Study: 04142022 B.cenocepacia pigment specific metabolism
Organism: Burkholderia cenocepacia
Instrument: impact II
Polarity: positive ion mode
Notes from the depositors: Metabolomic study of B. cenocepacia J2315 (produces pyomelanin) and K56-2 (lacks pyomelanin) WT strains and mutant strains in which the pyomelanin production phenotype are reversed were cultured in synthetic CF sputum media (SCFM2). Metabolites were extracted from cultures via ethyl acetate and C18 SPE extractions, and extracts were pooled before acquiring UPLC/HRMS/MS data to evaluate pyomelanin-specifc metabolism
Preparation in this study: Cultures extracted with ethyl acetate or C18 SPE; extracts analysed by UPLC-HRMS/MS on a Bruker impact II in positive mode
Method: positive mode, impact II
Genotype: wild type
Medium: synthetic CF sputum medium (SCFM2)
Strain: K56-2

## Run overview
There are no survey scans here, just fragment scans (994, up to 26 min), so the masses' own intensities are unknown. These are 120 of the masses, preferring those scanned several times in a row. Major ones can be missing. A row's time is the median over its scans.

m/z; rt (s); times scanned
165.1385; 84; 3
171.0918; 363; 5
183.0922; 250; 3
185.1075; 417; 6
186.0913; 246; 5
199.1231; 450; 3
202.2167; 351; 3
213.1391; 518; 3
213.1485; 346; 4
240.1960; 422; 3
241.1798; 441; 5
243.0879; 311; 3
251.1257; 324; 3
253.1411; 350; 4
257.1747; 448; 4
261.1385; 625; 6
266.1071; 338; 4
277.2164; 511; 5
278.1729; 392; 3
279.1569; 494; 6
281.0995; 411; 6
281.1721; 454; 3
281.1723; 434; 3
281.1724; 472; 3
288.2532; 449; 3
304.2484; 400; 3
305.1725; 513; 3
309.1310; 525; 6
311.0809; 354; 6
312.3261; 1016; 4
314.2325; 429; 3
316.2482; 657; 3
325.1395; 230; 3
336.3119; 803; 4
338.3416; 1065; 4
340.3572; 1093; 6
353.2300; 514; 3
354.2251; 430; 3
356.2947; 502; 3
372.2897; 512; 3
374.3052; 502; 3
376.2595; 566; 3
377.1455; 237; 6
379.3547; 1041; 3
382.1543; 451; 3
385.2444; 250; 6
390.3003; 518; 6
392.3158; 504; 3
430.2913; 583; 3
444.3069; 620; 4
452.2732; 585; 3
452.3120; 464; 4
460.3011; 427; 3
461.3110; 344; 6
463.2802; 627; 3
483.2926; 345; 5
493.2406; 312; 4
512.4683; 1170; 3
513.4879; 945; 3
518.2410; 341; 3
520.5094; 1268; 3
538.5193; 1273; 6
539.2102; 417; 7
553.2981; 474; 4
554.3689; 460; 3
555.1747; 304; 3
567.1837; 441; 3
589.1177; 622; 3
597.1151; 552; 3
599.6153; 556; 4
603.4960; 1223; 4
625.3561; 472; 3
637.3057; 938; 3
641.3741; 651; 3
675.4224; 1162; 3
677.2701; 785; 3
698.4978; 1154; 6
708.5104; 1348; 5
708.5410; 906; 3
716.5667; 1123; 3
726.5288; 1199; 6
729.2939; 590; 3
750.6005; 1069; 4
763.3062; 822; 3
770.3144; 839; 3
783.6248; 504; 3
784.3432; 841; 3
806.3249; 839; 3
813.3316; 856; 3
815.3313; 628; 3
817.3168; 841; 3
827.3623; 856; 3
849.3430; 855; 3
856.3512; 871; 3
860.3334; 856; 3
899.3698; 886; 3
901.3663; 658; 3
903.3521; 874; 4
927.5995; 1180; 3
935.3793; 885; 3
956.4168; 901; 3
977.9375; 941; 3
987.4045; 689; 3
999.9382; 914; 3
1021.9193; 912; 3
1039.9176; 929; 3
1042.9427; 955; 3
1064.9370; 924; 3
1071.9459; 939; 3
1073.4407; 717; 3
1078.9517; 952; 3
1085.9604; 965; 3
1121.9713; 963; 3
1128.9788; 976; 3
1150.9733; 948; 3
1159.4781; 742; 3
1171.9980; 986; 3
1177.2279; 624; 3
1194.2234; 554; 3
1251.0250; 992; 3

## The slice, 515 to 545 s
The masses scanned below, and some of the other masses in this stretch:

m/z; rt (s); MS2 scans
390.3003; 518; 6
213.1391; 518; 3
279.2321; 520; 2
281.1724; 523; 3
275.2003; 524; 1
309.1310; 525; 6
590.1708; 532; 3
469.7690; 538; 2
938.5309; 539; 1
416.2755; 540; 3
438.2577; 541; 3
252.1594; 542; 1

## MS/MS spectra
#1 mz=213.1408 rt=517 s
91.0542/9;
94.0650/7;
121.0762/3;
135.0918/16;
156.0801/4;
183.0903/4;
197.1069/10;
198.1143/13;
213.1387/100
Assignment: Small ions: 121.0762 C7H9N2+, 94.0650 C6H8N+.

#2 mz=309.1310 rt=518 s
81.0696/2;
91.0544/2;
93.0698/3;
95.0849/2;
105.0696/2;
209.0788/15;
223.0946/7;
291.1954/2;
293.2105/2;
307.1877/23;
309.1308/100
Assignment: Ion C14H22NaO6+, likely [M+Na]+ of C14H22O6; structure open.
Peak formulas, by exact mass:
- 81.0696 = C6H9+
- 91.0544 = C7H7+
- 93.0698 = C7H9+
- 95.0849 = C7H11+
- 105.0696 = C8H9+
- 209.0788 = C9H14NaO4+
- 223.0946 = C10H16NaO4+ (C4H6O2 lost)
- 309.1308 = C14H22NaO6+ precursor

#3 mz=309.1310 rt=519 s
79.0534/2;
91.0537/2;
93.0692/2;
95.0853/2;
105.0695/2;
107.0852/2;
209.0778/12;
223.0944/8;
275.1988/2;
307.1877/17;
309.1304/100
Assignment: Ion C14H22NaO6+, likely [M+Na]+ of C14H22O6; structure open.
Peak formulas, by exact mass:
- 79.0534 = C6H7+
- 91.0537 = C7H7+
- 93.0692 = C7H9+
- 95.0853 = C7H11+
- 105.0695 = C8H9+
- 107.0852 = C8H11+
- 209.0778 = C9H14NaO4+
- 223.0944 = C10H16NaO4+ (C4H6O2 lost)
- 309.1304 = C14H22NaO6+ precursor

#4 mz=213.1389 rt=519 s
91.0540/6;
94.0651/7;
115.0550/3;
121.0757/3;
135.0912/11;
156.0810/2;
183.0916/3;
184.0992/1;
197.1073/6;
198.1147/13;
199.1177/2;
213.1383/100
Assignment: Ion C14H17N2+, likely [M+H]+ of C14H16N2; structure open.
Peak formulas, by exact mass:
- 91.0540 = C7H7+
- 94.0651 = C6H8N+
- 115.0550 = C9H7+ (C5H10N2 lost)
- 121.0757 = C7H9N2+ (C7H8 lost)
- 135.0912 = C8H11N2+ (C6H6 lost)
- 156.0810 = C11H10N+ (C3H7N lost)
- 183.0916 = C12H11N2+ (C2H6 lost)
- 197.1073 = C13H13N2+ (CH4 lost)
- 198.1147 = C13H14N2+•
- 213.1383 = C14H17N2+ precursor

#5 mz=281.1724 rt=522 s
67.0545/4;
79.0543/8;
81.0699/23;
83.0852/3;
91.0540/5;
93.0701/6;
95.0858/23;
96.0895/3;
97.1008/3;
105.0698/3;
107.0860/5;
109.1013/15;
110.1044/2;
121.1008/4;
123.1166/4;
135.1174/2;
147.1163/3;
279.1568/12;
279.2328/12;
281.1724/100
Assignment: Ion C14H26NaO4+, likely [M+Na]+ of C14H26O4; structure open.
Candidates for C14H26O4 [M+Na]+, with the chance of each:
- Tetradecanedioic acid, O=C(O)CCCCCCCCCCCCC(=O)O, p=0.39
- none of these, p=0.61
Peak formulas, by exact mass:
- 67.0545 = C5H7+
- 79.0543 = C6H7+
- 81.0699 = C6H9+
- 83.0852 = C6H11+
- 91.0540 = C7H7+
- 93.0701 = C7H9+
- 95.0858 = C7H11+
- 97.1008 = C7H13+
- 105.0698 = C8H9+
- 107.0860 = C8H11+
- 109.1013 = C8H13+
- 121.1008 = C9H13+
- 123.1166 = C9H15+
- 135.1174 = C10H15+
- 147.1163 = C11H15+
- 281.1724 = C14H26NaO4+ precursor

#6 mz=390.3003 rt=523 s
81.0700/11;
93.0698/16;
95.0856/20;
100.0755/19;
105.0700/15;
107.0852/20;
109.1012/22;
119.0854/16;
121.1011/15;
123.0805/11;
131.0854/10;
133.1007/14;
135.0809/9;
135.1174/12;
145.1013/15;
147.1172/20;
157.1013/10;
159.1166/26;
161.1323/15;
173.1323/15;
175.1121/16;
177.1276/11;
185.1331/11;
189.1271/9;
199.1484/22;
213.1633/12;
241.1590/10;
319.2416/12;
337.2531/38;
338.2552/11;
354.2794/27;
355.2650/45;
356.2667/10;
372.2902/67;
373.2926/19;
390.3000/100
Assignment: Ion C24H40NO3+, likely [M+H]+ of C24H39NO3; structure open.
Candidates for C24H39NO3 [M+H]+, with the chance of each:
- CC(CCC(N)=O)C1CCC2C3C(=O)CC4CC(O)CCC4(C)C3CCC12C, p=0.13
- CC(CCC(N)=O)C1CCC2C3CC(=O)C4CC(O)CCC4(C)C3CCC12C (in silico), p=0.11
- none of these, p=0.76
Peak formulas, by exact mass:
- 81.0700 = C6H9+
- 93.0698 = C7H9+
- 95.0856 = C7H11+
- 100.0755 = C5H10NO+
- 105.0700 = C8H9+
- 107.0852 = C8H11+
- 109.1012 = C8H13+
- 119.0854 = C9H11+
- 121.1011 = C9H13+
- 123.0805 = C8H11O+
- 131.0854 = C10H11+
- 133.1007 = C10H13+
- 135.0809 = C9H11O+
- 135.1174 = C10H15+
- 145.1013 = C11H13+
- 147.1172 = C11H15+
- 157.1013 = C12H13+
- 159.1166 = C12H15+
- 161.1323 = C12H17+
- 173.1323 = C13H17+
- 175.1121 = C12H15O+
- 177.1276 = C12H17O+
- 185.1331 = C14H17+
- 189.1271 = C13H17O+
- 199.1484 = C15H19+
- 213.1633 = C16H21+
- 319.2416 = C24H31+
- 337.2531 = C24H33O+ (2 H2O + NH3 lost)
- 354.2794 = C24H36NO+ (2 H2O lost)
- 372.2902 = C24H38NO2+ (H2O lost)
- 390.3000 = C24H40NO3+ precursor

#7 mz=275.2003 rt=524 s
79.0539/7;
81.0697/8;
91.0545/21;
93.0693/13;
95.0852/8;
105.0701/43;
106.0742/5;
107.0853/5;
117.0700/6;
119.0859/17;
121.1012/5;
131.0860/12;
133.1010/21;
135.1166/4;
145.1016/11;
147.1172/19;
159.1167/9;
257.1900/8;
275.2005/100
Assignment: Ion formula C18H27O2+; adduct and structure open. Likely class: Fatty Acyls.
Peak formulas, by exact mass:
- 79.0539 = C6H7+
- 81.0697 = C6H9+
- 91.0545 = C7H7+
- 93.0693 = C7H9+
- 95.0852 = C7H11+
- 105.0701 = C8H9+
- 107.0853 = C8H11+
- 117.0700 = C9H9+
- 119.0859 = C9H11+
- 121.1012 = C9H13+
- 131.0860 = C10H11+
- 133.1010 = C10H13+
- 135.1166 = C10H15+
- 145.1016 = C11H13+
- 147.1172 = C11H15+
- 159.1167 = C12H15+
- 257.1900 = C18H25O+ (H2O lost)
- 275.2005 = C18H27O2+ precursor

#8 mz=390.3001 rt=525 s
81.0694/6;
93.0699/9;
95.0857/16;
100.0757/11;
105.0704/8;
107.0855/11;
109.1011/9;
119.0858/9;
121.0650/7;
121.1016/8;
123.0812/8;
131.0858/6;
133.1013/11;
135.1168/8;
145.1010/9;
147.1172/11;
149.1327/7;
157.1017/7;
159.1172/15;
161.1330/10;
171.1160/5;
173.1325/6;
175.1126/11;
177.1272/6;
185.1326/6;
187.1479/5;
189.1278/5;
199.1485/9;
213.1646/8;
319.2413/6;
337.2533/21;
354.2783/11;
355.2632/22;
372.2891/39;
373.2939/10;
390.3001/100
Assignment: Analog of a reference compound (CC(CCC(=O)O)C1CCC2C3CC(=O)C4CC(O)CCC4(C)C3CCC12C); mass difference -0.9840, +HN -O. That gives C24H39NO3 ([M+H]+). The link is tentative.
Peak formulas, by exact mass:
- 81.0694 = C6H9+
- 93.0699 = C7H9+
- 95.0857 = C7H11+
- 100.0757 = C5H10NO+
- 105.0704 = C8H9+
- 107.0855 = C8H11+
- 109.1011 = C8H13+
- 119.0858 = C9H11+
- 121.1016 = C9H13+
- 123.0812 = C8H11O+
- 133.1013 = C10H13+
- 135.1168 = C10H15+
- 145.1010 = C11H13+
- 147.1172 = C11H15+
- 149.1327 = C11H17+
- 157.1017 = C12H13+
- 159.1172 = C12H15+
- 161.1330 = C12H17+
- 171.1160 = C13H15+
- 173.1325 = C13H17+
- 175.1126 = C12H15O+
- 177.1272 = C12H17O+
- 185.1326 = C14H17+
- 187.1479 = C14H19+
- 189.1278 = C13H17O+
- 199.1485 = C15H19+
- 213.1646 = C16H21+
- 337.2533 = C24H33O+ (2 H2O + NH3 lost)
- 354.2783 = C24H36NO+ (2 H2O lost)
- 355.2632 = C24H35O2+ (H2O + NH3 lost)
- 372.2891 = C24H38NO2+ (H2O lost)
- 390.3001 = C24H40NO3+ precursor

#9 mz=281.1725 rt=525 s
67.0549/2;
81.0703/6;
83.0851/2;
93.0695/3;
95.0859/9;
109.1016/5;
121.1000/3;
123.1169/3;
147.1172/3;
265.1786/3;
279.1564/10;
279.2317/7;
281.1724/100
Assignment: Ion C14H26NaO4+, likely [M+Na]+ of C14H26O4; structure open.
Candidates for C14H26O4 [M+Na]+, with the chance of each:
- Tetradecanedioic acid, O=C(O)CCCCCCCCCCCCC(=O)O, p=0.39
- none of these, p=0.61
Peak formulas, by exact mass:
- 67.0549 = C5H7+
- 81.0703 = C6H9+
- 83.0851 = C6H11+
- 93.0695 = C7H9+
- 95.0859 = C7H11+
- 109.1016 = C8H13+
- 123.1169 = C9H15+
- 147.1172 = C11H15+
- 281.1724 = C14H26NaO4+ precursor

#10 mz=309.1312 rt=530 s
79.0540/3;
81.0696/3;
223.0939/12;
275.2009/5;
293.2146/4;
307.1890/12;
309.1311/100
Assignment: Ion C14H22NaO6+, likely [M+Na]+ of C14H22O6; structure open.

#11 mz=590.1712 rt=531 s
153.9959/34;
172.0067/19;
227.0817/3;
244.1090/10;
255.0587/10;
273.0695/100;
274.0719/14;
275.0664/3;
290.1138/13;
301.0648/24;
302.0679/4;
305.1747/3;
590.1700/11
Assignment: Ion formula probably C29H28N5O7S+.
Peak formulas, by exact mass:
- 153.9959 = C6H4NO2S+
- 172.0067 = C6H6NO3S+
- 255.0587 = C14H11N2OS+
- 590.1700 = C29H28N5O7S+ precursor

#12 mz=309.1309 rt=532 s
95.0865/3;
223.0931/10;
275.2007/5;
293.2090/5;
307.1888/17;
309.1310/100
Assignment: Ion formula C14H22NaO6+; adduct and structure open. A better scan would help confirm this.

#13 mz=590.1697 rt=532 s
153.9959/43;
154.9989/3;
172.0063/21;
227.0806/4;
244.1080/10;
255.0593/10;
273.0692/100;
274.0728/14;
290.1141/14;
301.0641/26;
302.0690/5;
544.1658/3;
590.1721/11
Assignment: Ion formula probably C29H28N5O7S+.
Peak formulas, by exact mass:
- 153.9959 = C6H4NO2S+
- 172.0063 = C6H6NO3S+
- 255.0593 = C14H11N2OS+
- 290.1141 = C14H16N3O4+
- 590.1721 = C29H28N5O7S+ precursor

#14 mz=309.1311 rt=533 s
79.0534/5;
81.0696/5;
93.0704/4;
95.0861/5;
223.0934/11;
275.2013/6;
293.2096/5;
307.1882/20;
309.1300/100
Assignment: Ion formula C14H22NaO6+; adduct and structure open. A better scan would help confirm this.

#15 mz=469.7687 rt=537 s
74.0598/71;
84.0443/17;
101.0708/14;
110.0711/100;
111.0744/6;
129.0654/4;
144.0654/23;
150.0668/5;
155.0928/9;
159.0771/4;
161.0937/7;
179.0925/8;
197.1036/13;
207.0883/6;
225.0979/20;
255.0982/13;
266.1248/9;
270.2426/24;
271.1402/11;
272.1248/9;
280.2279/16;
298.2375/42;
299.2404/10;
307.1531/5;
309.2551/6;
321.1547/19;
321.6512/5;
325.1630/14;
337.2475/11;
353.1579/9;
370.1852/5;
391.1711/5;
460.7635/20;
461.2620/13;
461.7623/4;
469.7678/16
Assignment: Small ions: 155.0928 C6H11N4O+, 144.0654 C6H10NO3+, 110.0711 C5H8N3+, 101.0708 C4H9N2O+, 84.0443 C4H6NO+, 74.0598 C3H8NO+. Often a marker: 110.0711 (histidine immonium), 84.0443 (glutamate or glutamine fragment); isomers are possible.

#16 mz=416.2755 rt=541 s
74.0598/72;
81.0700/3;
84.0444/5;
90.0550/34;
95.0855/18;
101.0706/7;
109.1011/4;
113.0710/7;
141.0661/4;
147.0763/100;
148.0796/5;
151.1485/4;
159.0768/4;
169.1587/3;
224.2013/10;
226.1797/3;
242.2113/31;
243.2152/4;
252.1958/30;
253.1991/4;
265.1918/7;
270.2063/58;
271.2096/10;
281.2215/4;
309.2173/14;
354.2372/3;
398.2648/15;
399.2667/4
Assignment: Ion C20H38N3O6+, likely [M+H]+ of C20H37N3O6; structure open. Likely class: Carboxylic acids and derivatives.
Peak formulas, by exact mass:
- 74.0598 = C3H8NO+
- 84.0444 = C4H6NO+
- 90.0550 = C3H8NO2+
- 95.0855 = C7H11+
- 101.0706 = C4H9N2O+
- 113.0710 = C5H9N2O+
- 141.0661 = C6H9N2O2+
- 147.0763 = C5H11N2O3+
- 151.1485 = C11H19+
- 224.2013 = C14H26NO+
- 242.2113 = C14H28NO2+
- 252.1958 = C15H26NO2+
- 265.1918 = C15H25N2O2+
- 270.2063 = C15H28NO3+
- 281.2215 = C16H29N2O2+
- 309.2173 = C17H29N2O3+
- 398.2648 = C20H36N3O5+ (H2O lost)

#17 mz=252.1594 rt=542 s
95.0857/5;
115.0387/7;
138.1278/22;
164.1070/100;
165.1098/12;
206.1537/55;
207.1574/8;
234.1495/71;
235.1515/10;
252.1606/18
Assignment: Ion C14H22NO3+, likely [M+H]+ of C14H21NO3; structure open.
Peak formulas, by exact mass:
- 95.0857 = C7H11+
- 115.0387 = C5H7O3+
- 138.1278 = C9H16N+
- 164.1070 = C10H14NO+ (C4H8O2 lost)
- 206.1537 = C13H20NO+ (CH2O2 lost)
- 234.1495 = C14H20NO2+ (H2O lost)
- 252.1606 = C14H22NO3+ precursor

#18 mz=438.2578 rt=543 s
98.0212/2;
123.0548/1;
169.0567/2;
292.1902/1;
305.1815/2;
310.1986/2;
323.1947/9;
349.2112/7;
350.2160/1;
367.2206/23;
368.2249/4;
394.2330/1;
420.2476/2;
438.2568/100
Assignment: Appears at about the same time as scan 16, and together they fit one molecule, C20H37N3O6, as [M+H]+ there and [M+Na]+ here. That would make the ion C20H37N3NaO6+.
Peak formulas, by exact mass:
- 98.0212 = C2H5NNaO2+
- 123.0548 = C6H7N2O+
- 292.1902 = C17H26NO3+
- 310.1986 = C15H29NNaO4+
- 323.1947 = C15H28N2NaO4+
- 349.2112 = C19H29N2O4+
- 367.2206 = C17H32N2NaO5+ (C3H5NO lost)
- 420.2476 = C20H35N3NaO5+ (H2O lost)
- 438.2568 = C20H37N3NaO6+ precursor

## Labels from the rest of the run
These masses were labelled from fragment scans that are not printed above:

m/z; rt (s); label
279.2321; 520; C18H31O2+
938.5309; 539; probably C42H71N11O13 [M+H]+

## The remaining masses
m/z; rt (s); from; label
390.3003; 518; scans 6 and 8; probably C24H39NO3 [M+H]+
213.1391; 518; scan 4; probably C14H16N2 [M+H]+
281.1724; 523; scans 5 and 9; probably C14H26O4 [M+Na]+
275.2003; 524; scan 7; C18H27O2+
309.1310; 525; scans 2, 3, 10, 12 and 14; probably C14H22O6 [M+Na]+
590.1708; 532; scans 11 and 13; tentatively C29H28N5O7S+
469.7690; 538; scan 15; no label
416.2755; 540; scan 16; probably C20H37N3O6 [M+H]+
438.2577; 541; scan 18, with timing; probably [M+Na]+ of the molecule that gives 416.2755 (C20H37N3O6)
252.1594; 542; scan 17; probably C14H21NO3 [M+H]+

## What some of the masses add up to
- At 540 s, 2 masses probably come from one molecule, C20H37N3O6: 416.2755 [M+H]+ and 438.2577 [M+Na]+.